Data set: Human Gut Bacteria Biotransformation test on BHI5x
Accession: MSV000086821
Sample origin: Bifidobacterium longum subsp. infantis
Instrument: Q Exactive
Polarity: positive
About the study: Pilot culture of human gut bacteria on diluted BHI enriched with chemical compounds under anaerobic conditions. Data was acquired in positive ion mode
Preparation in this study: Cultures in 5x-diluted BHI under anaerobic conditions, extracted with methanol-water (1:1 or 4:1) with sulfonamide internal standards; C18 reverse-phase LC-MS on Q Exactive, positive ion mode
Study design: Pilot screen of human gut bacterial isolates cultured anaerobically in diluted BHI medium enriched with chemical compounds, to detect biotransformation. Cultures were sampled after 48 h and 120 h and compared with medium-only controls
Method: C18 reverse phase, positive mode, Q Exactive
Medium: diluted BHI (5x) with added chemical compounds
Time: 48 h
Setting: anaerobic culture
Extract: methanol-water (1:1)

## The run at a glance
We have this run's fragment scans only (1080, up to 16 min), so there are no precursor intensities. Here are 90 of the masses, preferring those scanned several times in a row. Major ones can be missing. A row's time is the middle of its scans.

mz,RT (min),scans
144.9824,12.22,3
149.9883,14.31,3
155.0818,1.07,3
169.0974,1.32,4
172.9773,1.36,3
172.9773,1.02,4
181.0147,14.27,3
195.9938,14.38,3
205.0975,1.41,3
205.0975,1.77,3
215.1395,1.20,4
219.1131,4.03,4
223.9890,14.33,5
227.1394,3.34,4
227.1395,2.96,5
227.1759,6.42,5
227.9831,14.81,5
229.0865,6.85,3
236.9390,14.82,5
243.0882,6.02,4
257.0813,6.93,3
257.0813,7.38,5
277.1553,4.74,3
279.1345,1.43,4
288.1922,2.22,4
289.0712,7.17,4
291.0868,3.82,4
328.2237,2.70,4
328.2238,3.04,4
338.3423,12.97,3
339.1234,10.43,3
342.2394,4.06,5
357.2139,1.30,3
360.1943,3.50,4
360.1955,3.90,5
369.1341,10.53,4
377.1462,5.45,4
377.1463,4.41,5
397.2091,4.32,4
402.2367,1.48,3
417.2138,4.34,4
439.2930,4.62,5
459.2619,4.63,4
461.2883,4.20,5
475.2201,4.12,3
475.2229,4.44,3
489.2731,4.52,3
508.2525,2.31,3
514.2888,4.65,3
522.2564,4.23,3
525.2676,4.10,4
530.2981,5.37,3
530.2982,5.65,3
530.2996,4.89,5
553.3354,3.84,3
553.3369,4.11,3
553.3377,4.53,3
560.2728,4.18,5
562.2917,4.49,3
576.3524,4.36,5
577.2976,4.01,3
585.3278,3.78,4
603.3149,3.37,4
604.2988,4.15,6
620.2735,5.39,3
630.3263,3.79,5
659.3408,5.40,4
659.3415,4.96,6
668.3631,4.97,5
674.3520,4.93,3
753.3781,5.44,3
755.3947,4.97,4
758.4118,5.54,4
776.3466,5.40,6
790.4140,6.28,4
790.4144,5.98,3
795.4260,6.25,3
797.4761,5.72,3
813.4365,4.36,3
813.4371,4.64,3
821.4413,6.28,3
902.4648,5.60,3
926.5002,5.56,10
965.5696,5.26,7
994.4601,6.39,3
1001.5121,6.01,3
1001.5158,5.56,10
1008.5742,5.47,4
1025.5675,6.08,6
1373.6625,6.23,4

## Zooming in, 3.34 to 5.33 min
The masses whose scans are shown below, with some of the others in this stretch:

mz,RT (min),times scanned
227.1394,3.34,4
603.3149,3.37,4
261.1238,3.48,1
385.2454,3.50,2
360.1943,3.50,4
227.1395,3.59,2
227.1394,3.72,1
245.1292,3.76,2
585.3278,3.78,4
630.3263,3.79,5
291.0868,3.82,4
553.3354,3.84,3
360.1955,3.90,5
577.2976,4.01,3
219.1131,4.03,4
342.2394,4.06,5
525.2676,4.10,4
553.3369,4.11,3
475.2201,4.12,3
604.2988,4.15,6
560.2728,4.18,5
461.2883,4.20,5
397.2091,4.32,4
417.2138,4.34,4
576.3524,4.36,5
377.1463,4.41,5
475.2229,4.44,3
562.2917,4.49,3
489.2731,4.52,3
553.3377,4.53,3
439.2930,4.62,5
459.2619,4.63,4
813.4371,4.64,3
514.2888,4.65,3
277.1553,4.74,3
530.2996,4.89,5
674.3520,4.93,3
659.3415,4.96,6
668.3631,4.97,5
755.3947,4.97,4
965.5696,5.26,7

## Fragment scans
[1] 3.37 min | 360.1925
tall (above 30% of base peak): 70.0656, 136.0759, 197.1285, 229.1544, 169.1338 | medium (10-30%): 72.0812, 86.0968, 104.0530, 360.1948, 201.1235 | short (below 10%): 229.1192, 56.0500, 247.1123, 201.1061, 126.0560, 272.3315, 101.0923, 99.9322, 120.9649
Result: C19H26N3O4+ fits the precursor's mass; [M+H]+ of C19H25N3O4. Structure not assigned.
Annotated peaks:
  360.1948: C19H26N3O4+ (precursor)
  247.1123: C18H15O+
  229.1544: C11H21N2O3+
  229.1192: C10H17N2O4+
  201.1235: C9H17N2O3+
  197.1285: C10H17N2O2+
  169.1338: C9H17N2O+
  136.0759: C8H10NO+
  126.0560: C6H8NO2+
  86.0968: C5H12N+
  72.0812: C4H10N+
  70.0656: C4H8N+
  56.0500: C3H6N+

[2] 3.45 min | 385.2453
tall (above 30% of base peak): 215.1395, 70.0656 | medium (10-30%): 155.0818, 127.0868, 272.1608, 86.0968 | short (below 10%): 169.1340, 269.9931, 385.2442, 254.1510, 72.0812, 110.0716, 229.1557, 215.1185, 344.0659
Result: Ion C18H33N4O5+, likely [M+H]+ of C18H32N4O5; structure open. (p = 0.98). Class: Polypeptides.
Structure candidates for C18H32N4O5 [M+H]+, most likely first:
  CC(C)CC(N)C(=O)NCC(=O)N1CCCC1C(=O)NC(C(=O)O)C(C)C (in silico): 11%
  CCC(C)C(N)C(=O)NCC(=O)N1CCCC1C(=O)NC(C(=O)O)C(C)C (in silico): 9%
  other: 80%
Annotated peaks:
  385.2442: C18H33N4O5+ (precursor)
  272.1608: C12H22N3O4+
  254.1510: C12H20N3O3+
  215.1395: C10H19N2O3+
  169.1340: C9H17N2O+
  155.0818: C7H11N2O2+
  127.0868: C6H11N2O+
  110.0716: C5H8N3+
  86.0968: C5H12N+
  72.0812: C4H10N+
  70.0656: C4H8N+

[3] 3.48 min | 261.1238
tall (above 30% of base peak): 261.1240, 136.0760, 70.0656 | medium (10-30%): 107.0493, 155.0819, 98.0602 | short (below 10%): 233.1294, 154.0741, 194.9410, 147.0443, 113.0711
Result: Putatively cyclo(tyrosyl-prolyl) (C14H16N2O3, [M+H]+): Oc1ccc(CC2N=C(O)C3CCCN3C2=O)cc1. Compound class: Carboxylic acids and derivatives.
Annotated peaks:
  261.1240: C14H17N2O3+ (precursor)
  233.1294: C13H17N2O2+ loss of CO
  155.0819: C7H11N2O2+ (*C1N=C(O)C2CCCN2C1=O)
  147.0443: C9H7O2+
  136.0760: C8H10NO+ tyrosine immonium
  113.0711: C5H9N2O+
  107.0493: C7H7O+ hydroxybenzyl
  98.0602: C5H8NO+
  70.0656: C4H8N+ pyrrolinium (proline/pyrrolidine immonium)

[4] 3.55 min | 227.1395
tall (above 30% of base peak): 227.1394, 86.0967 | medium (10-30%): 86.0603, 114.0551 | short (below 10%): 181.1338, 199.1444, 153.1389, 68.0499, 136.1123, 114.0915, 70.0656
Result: Ion C11H19N2O3+, likely [M+H]+ of C11H18N2O3; structure open. (p = 0.97). Class: Carboxylic acids and derivatives.
Structure candidates for C11H18N2O3 [M+H]+, most likely first:
  CC(C)CC1NC(=O)C2C(O)CCN2C1=O: 27%
  cyclo(L-Leu-L-4-Hyp), CC(C)CC1NC(=O)C2CC(O)CN2C1=O: 12%
  cyclo(2-Hydroxy-Pro-Leu), CC(C)CC1NC(=O)C2(O)CCCN2C1=O: 9%
  CCC(C)C1NC(=O)C2C(O)CCN2C1=O: 6%
  CC(C)CC1N=C(O)C2CCC(O)N2C1=O: 6%
  other: 40%
Annotated peaks:
  227.1394: C11H19N2O3+ (precursor)
  199.1444: C10H19N2O2+ loss of CO
  181.1338: C10H17N2O+ loss of CH2O2
  153.1389: C9H17N2+ loss of C2H2O3
  136.1123: C9H14N+ loss of C2H5NO3
  114.0551: C5H8NO2+
  86.0967: C5H12N+
  86.0603: C4H8NO+
  68.0499: C4H6N+

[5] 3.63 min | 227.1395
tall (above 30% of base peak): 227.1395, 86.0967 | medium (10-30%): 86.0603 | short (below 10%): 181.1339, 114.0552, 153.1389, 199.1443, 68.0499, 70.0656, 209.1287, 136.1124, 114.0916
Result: Ion C11H19N2O3+, likely [M+H]+ of C11H18N2O3; structure open. (p = 0.97). Class: Carboxylic acids and derivatives.
Structure candidates for C11H18N2O3 [M+H]+, most likely first:
  CC(C)CC1NC(=O)C2C(O)CCN2C1=O: 27%
  cyclo(L-Leu-L-4-Hyp), CC(C)CC1NC(=O)C2CC(O)CN2C1=O: 12%
  cyclo(2-Hydroxy-Pro-Leu), CC(C)CC1NC(=O)C2(O)CCCN2C1=O: 9%
  CCC(C)C1NC(=O)C2C(O)CCN2C1=O: 6%
  CC(C)CC1N=C(O)C2CCC(O)N2C1=O: 6%
  other: 40%
Annotated peaks:
  227.1395: C11H19N2O3+ (precursor)
  209.1287: C11H17N2O2+ loss of H2O
  199.1443: C10H19N2O2+ loss of CO
  181.1339: C10H17N2O+ loss of CH2O2
  153.1389: C9H17N2+ loss of C2H2O3
  114.0552: C5H8NO2+
  86.0967: C5H12N+
  86.0603: C4H8NO+
  70.0656: C4H8N+
  68.0499: C4H6N+

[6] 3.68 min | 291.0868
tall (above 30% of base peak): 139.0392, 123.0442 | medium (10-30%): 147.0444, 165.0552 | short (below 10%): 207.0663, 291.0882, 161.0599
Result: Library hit: epicatechin; C15H14O6; [M+H]+; c1c(O)cc2c(c1O)CC(O)C(c1ccc(O)c(O)c1)O2. Ambiguous: 3`,4,4`,5,7-Pentahydroxyflavan (Oc1cc(O)c2c(c1)OC(c1ccc(O)c(O)c1)CC2O) fits too. (Phenylpropanoids and polyketides > Flavonoids).
Annotated peaks:
  291.0882: C15H15O6+ (precursor)
  207.0663: C11H11O4+ loss of C4H4O2
  165.0552: C9H9O3+
  161.0599: C10H9O2+
  147.0444: C9H7O2+
  139.0392: C7H7O3+
  123.0442: C7H7O2+

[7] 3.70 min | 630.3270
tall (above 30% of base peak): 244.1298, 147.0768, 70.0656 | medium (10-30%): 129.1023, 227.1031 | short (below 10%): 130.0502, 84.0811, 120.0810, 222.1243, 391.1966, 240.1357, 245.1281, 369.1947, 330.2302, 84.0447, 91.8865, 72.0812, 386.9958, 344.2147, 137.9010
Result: Ion C30H44N7O8+, likely [M+H]+ of C30H43N7O8; structure open. (p = 0.98). Class: Polypeptides.
Structure candidates for C30H43N7O8 [M+H]+, most likely first:
  NCCCCC(NC(=O)C1CCC(=O)N1)C(=O)NC(Cc1ccccc1)C(=O)N1CCCC1C(=O)NC(CCC(N)=O)C(=O)O (in silico): 23%
  other: 77%
Annotated peaks:
  245.1281: C14H17N2O2+
  244.1298: C10H18N3O4+
  227.1031: C10H15N2O4+
  222.1243: C11H16N3O2+
  147.0768: C5H11N2O3+
  130.0502: C5H8NO3+
  129.1023: C6H13N2O+
  120.0810: C8H10N+
  84.0811: C5H10N+
  70.0656: C4H8N+

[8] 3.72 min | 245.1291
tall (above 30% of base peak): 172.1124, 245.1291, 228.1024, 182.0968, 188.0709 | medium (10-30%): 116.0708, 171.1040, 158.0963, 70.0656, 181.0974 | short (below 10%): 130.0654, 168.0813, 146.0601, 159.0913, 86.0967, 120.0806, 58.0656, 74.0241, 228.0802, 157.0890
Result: Composition C14H17N2O2+; not identified further. (p = 1.00). Class: Harmala alkaloids.
Annotated peaks:
  245.1291: C14H17N2O2+ (precursor)
  228.1024: C14H14NO2+ loss of NH3
  188.0709: C11H10NO2+ loss of C3H7N
  182.0968: C13H12N+ loss of CH5NO2
  181.0974: C9H13N2O2+ loss of C5H4
  172.1124: C12H14N+ loss of C2H3NO2
  171.1040: C12H13N+•
  168.0813: C12H10N+ loss of C2H7NO2
  159.0913: C10H11N2+ loss of C4H6O2
  158.0963: C11H12N+ loss of C3H5NO2
  146.0601: C9H8NO+ loss of C5H9NO
  130.0654: C9H8N+
  120.0806: C8H10N+
  116.0708: C5H10NO2+
  86.0967: C5H12N+
  74.0241: C2H4NO2+
  70.0656: C4H8N+
  58.0656: C3H8N+

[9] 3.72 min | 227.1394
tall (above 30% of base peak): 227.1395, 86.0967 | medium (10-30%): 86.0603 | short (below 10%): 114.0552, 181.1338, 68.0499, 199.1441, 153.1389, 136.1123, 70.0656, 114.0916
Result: Ion C11H19N2O3+, likely [M+H]+ of C11H18N2O3; structure open. (p = 1.00). Class: Carboxylic acids and derivatives.
Structure candidates for C11H18N2O3 [M+H]+, most likely first:
  CCC(C)C1NC(=O)C2C(O)CCN2C1=O: 35%
  CC(C)CC1NC(=O)C2C(O)CCN2C1=O: 10%
  CCC(C)C1NC(=O)C2CC(O)CN2C1=O: 8%
  cyclo(L-Leu-L-4-Hyp), CC(C)CC1NC(=O)C2CC(O)CN2C1=O: 6%
  CCC(C)C1NC(=O)C2CCC(O)N2C1=O: 3%
  other: 38%
Annotated peaks:
  227.1395: C11H19N2O3+ (precursor)
  199.1441: C10H19N2O2+ loss of CO
  181.1338: C10H17N2O+ loss of CH2O2
  153.1389: C9H17N2+ loss of C2H2O3
  136.1123: C9H14N+ loss of C2H5NO3
  114.0916: C6H12NO+
  114.0552: C5H8NO2+
  86.0967: C5H12N+
  86.0603: C4H8NO+
  70.0656: C4H8N+
  68.0499: C4H6N+

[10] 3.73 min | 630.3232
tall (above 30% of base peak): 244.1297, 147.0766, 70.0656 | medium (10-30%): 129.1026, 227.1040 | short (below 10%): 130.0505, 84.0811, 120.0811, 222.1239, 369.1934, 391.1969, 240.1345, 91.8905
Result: Ion C30H44N7O8+, likely [M+H]+ of C30H43N7O8; structure open. (p = 0.99). Class: Polypeptides.
Structure candidates for C30H43N7O8 [M+H]+, most likely first:
  NCCCCC(NC(=O)C1CCC(=O)N1)C(=O)NC(Cc1ccccc1)C(=O)N1CCCC1C(=O)NC(CCC(N)=O)C(=O)O (in silico): 23%
  other: 77%
Annotated peaks:
  369.1934: C20H25N4O3+
  244.1297: C10H18N3O4+
  222.1239: C11H16N3O2+
  147.0766: C5H11N2O3+
  130.0505: C5H8NO3+
  129.1026: C6H13N2O+
  120.0811: C8H10N+
  84.0811: C5H10N+
  70.0656: C4H8N+

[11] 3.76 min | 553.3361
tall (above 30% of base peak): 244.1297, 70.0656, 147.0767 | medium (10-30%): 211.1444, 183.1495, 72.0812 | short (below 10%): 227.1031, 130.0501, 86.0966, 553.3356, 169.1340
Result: Composition C26H45N6O7+; not identified further. (p = 0.99).
Annotated peaks:
  553.3356: C26H45N6O7+ (precursor)
  244.1297: C10H18N3O4+
  227.1031: C10H15N2O4+
  211.1444: C11H19N2O2+
  183.1495: C10H19N2O+
  147.0767: C5H11N2O3+
  130.0501: C5H8NO3+
  86.0966: C5H12N+
  72.0812: C4H10N+
  70.0656: C4H8N+

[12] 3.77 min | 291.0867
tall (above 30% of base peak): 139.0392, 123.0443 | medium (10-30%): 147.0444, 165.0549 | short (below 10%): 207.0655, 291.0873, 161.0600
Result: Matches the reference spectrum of epicatechin. Formula C15H14O6, ion [M+H]+, structure Oc1cc(O)c2c(c1)OC(c1ccc(O)c(O)c1)C(O)C2. Ambiguous: 3`,4,4`,5,7-Pentahydroxyflavan (Oc1cc(O)c2c(c1)OC(c1ccc(O)c(O)c1)CC2O) fits too. Compound class: Phenylpropanoids and polyketides / Flavonoids.
Annotated peaks:
  291.0873: C15H15O6+ (precursor)
  207.0655: C11H11O4+ loss of C4H4O2
  165.0549: C9H9O3+
  161.0600: C10H9O2+
  147.0444: C9H7O2+
  139.0392: C7H7O3+
  123.0443: C7H7O2+

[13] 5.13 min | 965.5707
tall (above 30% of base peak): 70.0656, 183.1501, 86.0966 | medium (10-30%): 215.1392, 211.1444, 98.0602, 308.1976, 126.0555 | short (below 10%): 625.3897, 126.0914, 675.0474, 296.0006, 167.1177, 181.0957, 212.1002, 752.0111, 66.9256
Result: Best ion formula, uncertain: C45H77N10O13+. (p = 0.61).
Structure candidates for C45H76N10O13 [M+H]+, most likely first:
  CCC(C)C(N)C(=O)N1CCCC1C(=O)N1CCCC1C(=O)NC(CC(C)C)C(=O)NC(C(=O)NC(CCC(N)=O)C(=O)NC(C(=O)N1CCCC1C(=O)NC(C(=O)O)C(C)C)C(C)O)C(C)O: 12%
  other: 88%
Annotated peaks:
  625.3897: C25H53N8O10+
  308.1976: C16H26N3O3+
  215.1392: C10H19N2O3+
  211.1444: C11H19N2O2+
  183.1501: C10H19N2O+
  167.1177: C9H15N2O+
  126.0914: C7H12NO+
  126.0555: C6H8NO2+
  98.0602: C5H8NO+
  86.0966: C5H12N+
  70.0656: C4H8N+

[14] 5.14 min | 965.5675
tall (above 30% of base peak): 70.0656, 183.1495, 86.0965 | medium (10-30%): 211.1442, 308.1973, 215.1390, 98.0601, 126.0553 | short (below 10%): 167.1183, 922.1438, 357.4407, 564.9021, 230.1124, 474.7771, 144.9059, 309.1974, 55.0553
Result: Best ion formula, uncertain: C45H77N10O13+. (p = 0.61).
Structure candidates for C45H76N10O13 [M+H]+, most likely first:
  CCC(C)C(N)C(=O)N1CCCC1C(=O)N1CCCC1C(=O)NC(CC(C)C)C(=O)NC(C(=O)NC(CCC(N)=O)C(=O)NC(C(=O)N1CCCC1C(=O)NC(C(=O)O)C(C)C)C(C)O)C(C)O: 12%
  other: 88%
Annotated peaks:
  309.1974: C20H25N2O+
  308.1973: C16H26N3O3+
  215.1390: C10H19N2O3+
  211.1442: C11H19N2O2+
  183.1495: C10H19N2O+
  167.1183: C9H15N2O+
  126.0553: C6H8NO2+
  98.0601: C5H8NO+
  86.0965: C5H12N+
  70.0656: C4H8N+

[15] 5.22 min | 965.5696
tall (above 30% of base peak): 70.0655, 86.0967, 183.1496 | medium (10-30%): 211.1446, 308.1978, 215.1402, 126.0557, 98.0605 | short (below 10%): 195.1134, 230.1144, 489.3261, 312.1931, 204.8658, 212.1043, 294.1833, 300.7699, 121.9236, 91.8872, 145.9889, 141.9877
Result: Best ion formula, uncertain: C45H77N10O13+. (p = 0.61).
Structure candidates for C45H76N10O13 [M+H]+, most likely first:
  CCC(C)C(N)C(=O)N1CCCC1C(=O)N1CCCC1C(=O)NC(CC(C)C)C(=O)NC(C(=O)NC(CCC(N)=O)C(=O)NC(C(=O)N1CCCC1C(=O)NC(C(=O)O)C(C)C)C(C)O)C(C)O: 12%
  other: 88%
Annotated peaks:
  308.1978: C16H26N3O3+
  215.1402: C10H19N2O3+
  211.1446: C11H19N2O2+
  195.1134: C10H15N2O2+
  183.1496: C10H19N2O+
  141.9877: C3N3O4+
  126.0557: C6H8NO2+
  98.0605: C5H8NO+
  86.0967: C5H12N+
  70.0655: C4H8N+

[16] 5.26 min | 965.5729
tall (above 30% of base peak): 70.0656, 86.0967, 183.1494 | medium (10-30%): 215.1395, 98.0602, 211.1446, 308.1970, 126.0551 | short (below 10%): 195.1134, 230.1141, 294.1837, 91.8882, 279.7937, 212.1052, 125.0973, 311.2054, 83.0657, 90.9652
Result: Best ion formula, uncertain: C45H77N10O13+. (p = 0.61).
Structure candidates for C45H76N10O13 [M+H]+, most likely first:
  CCC(C)C(N)C(=O)N1CCCC1C(=O)N1CCCC1C(=O)NC(CC(C)C)C(=O)NC(C(=O)NC(CCC(N)=O)C(=O)NC(C(=O)N1CCCC1C(=O)NC(C(=O)O)C(C)C)C(C)O)C(C)O: 12%
  other: 88%
Annotated peaks:
  311.2054: C11H23N10O+
  308.1970: C16H26N3O3+
  230.1141: C9H16N3O4+
  215.1395: C10H19N2O3+
  211.1446: C11H19N2O2+
  195.1134: C10H15N2O2+
  183.1494: C10H19N2O+
  126.0551: C6H8NO2+
  98.0602: C5H8NO+
  86.0967: C5H12N+
  70.0656: C4H8N+

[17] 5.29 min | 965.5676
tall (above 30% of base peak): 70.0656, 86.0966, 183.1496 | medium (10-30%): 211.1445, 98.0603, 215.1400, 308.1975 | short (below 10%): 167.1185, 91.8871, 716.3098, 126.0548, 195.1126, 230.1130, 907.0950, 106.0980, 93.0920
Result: Best ion formula, uncertain: C45H77N10O13+. (p = 0.61).
Structure candidates for C45H76N10O13 [M+H]+, most likely first:
  CCC(C)C(N)C(=O)N1CCCC1C(=O)N1CCCC1C(=O)NC(CC(C)C)C(=O)NC(C(=O)NC(CCC(N)=O)C(=O)NC(C(=O)N1CCCC1C(=O)NC(C(=O)O)C(C)C)C(C)O)C(C)O: 12%
  other: 88%
Annotated peaks:
  308.1975: C16H26N3O3+
  230.1130: C9H16N3O4+
  215.1400: C10H19N2O3+
  211.1445: C11H19N2O2+
  195.1126: C10H15N2O2+
  183.1496: C10H19N2O+
  167.1185: C9H15N2O+
  126.0548: C6H8NO2+
  98.0603: C5H8NO+
  86.0966: C5H12N+
  70.0656: C4H8N+

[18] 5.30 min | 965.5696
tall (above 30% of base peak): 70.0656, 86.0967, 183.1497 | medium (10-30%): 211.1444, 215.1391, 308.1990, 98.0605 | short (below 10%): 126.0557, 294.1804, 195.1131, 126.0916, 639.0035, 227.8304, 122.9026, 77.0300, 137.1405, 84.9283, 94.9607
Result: Best ion formula, uncertain: C45H77N10O13+. (p = 0.61).
Structure candidates for C45H76N10O13 [M+H]+, most likely first:
  CCC(C)C(N)C(=O)N1CCCC1C(=O)N1CCCC1C(=O)NC(CC(C)C)C(=O)NC(C(=O)NC(CCC(N)=O)C(=O)NC(C(=O)N1CCCC1C(=O)NC(C(=O)O)C(C)C)C(C)O)C(C)O: 12%
  other: 88%
Annotated peaks:
  308.1990: C18H28O4+•
  215.1391: C10H19N2O3+
  211.1444: C11H19N2O2+
  195.1131: C10H15N2O2+
  183.1497: C10H19N2O+
  126.0916: C7H12NO+
  126.0557: C6H8NO2+
  98.0605: C5H8NO+
  86.0967: C5H12N+
  70.0656: C4H8N+

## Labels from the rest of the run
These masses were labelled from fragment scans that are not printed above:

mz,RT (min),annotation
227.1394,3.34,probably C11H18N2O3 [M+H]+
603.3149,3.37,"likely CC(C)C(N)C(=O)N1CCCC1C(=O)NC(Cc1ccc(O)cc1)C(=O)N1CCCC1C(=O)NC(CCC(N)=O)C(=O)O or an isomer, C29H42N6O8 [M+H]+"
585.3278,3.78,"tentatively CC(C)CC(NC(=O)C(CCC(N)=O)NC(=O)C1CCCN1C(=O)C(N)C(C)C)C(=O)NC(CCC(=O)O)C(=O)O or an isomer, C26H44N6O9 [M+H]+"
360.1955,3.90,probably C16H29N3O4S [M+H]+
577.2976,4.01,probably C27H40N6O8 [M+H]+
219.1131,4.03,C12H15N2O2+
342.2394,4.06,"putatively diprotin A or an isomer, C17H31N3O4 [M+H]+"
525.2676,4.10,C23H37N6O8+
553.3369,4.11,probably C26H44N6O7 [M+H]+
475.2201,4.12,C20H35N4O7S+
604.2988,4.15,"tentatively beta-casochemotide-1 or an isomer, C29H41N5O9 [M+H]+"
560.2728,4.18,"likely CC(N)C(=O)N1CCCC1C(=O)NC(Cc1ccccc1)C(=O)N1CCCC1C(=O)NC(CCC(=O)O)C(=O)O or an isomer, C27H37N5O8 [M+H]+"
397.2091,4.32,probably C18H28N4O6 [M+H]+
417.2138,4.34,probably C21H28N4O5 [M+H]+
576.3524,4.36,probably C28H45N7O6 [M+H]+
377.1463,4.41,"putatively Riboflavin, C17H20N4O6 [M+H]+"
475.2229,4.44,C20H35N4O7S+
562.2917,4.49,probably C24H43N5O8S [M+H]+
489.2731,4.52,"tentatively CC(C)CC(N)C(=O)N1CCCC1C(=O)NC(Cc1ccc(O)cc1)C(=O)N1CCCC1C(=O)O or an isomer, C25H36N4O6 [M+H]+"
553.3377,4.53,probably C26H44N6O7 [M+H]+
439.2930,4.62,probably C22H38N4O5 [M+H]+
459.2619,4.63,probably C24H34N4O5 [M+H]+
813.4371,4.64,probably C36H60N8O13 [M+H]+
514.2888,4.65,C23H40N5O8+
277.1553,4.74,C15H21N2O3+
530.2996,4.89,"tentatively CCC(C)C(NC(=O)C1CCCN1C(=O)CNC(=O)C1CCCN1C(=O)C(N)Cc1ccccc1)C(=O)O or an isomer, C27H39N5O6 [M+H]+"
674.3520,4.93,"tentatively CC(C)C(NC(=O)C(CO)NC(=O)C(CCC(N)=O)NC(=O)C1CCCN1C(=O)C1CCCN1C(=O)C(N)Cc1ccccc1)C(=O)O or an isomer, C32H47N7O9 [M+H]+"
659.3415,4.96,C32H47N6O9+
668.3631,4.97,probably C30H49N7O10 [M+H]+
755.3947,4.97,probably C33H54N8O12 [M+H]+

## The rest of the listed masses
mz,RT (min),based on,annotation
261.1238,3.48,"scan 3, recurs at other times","putatively cyclo(tyrosyl-prolyl), C14H16N2O3 [M+H]+ (perhaps background, or a peak's tail)"
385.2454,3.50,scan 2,probably C18H32N4O5 [M+H]+
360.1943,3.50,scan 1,probably C19H25N3O4 [M+H]+
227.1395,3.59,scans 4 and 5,probably C11H18N2O3 [M+H]+
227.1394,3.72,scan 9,probably C11H18N2O3 [M+H]+
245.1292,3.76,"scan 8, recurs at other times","C14H17N2O2+ (perhaps background, or a peak's tail)"
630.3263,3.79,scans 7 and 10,probably C30H43N7O8 [M+H]+
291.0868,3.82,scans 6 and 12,"putatively epicatechin or an isomer, C15H14O6 [M+H]+"
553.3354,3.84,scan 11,C26H45N6O7+
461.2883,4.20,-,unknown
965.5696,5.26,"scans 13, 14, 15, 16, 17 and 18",tentatively C45H77N10O13+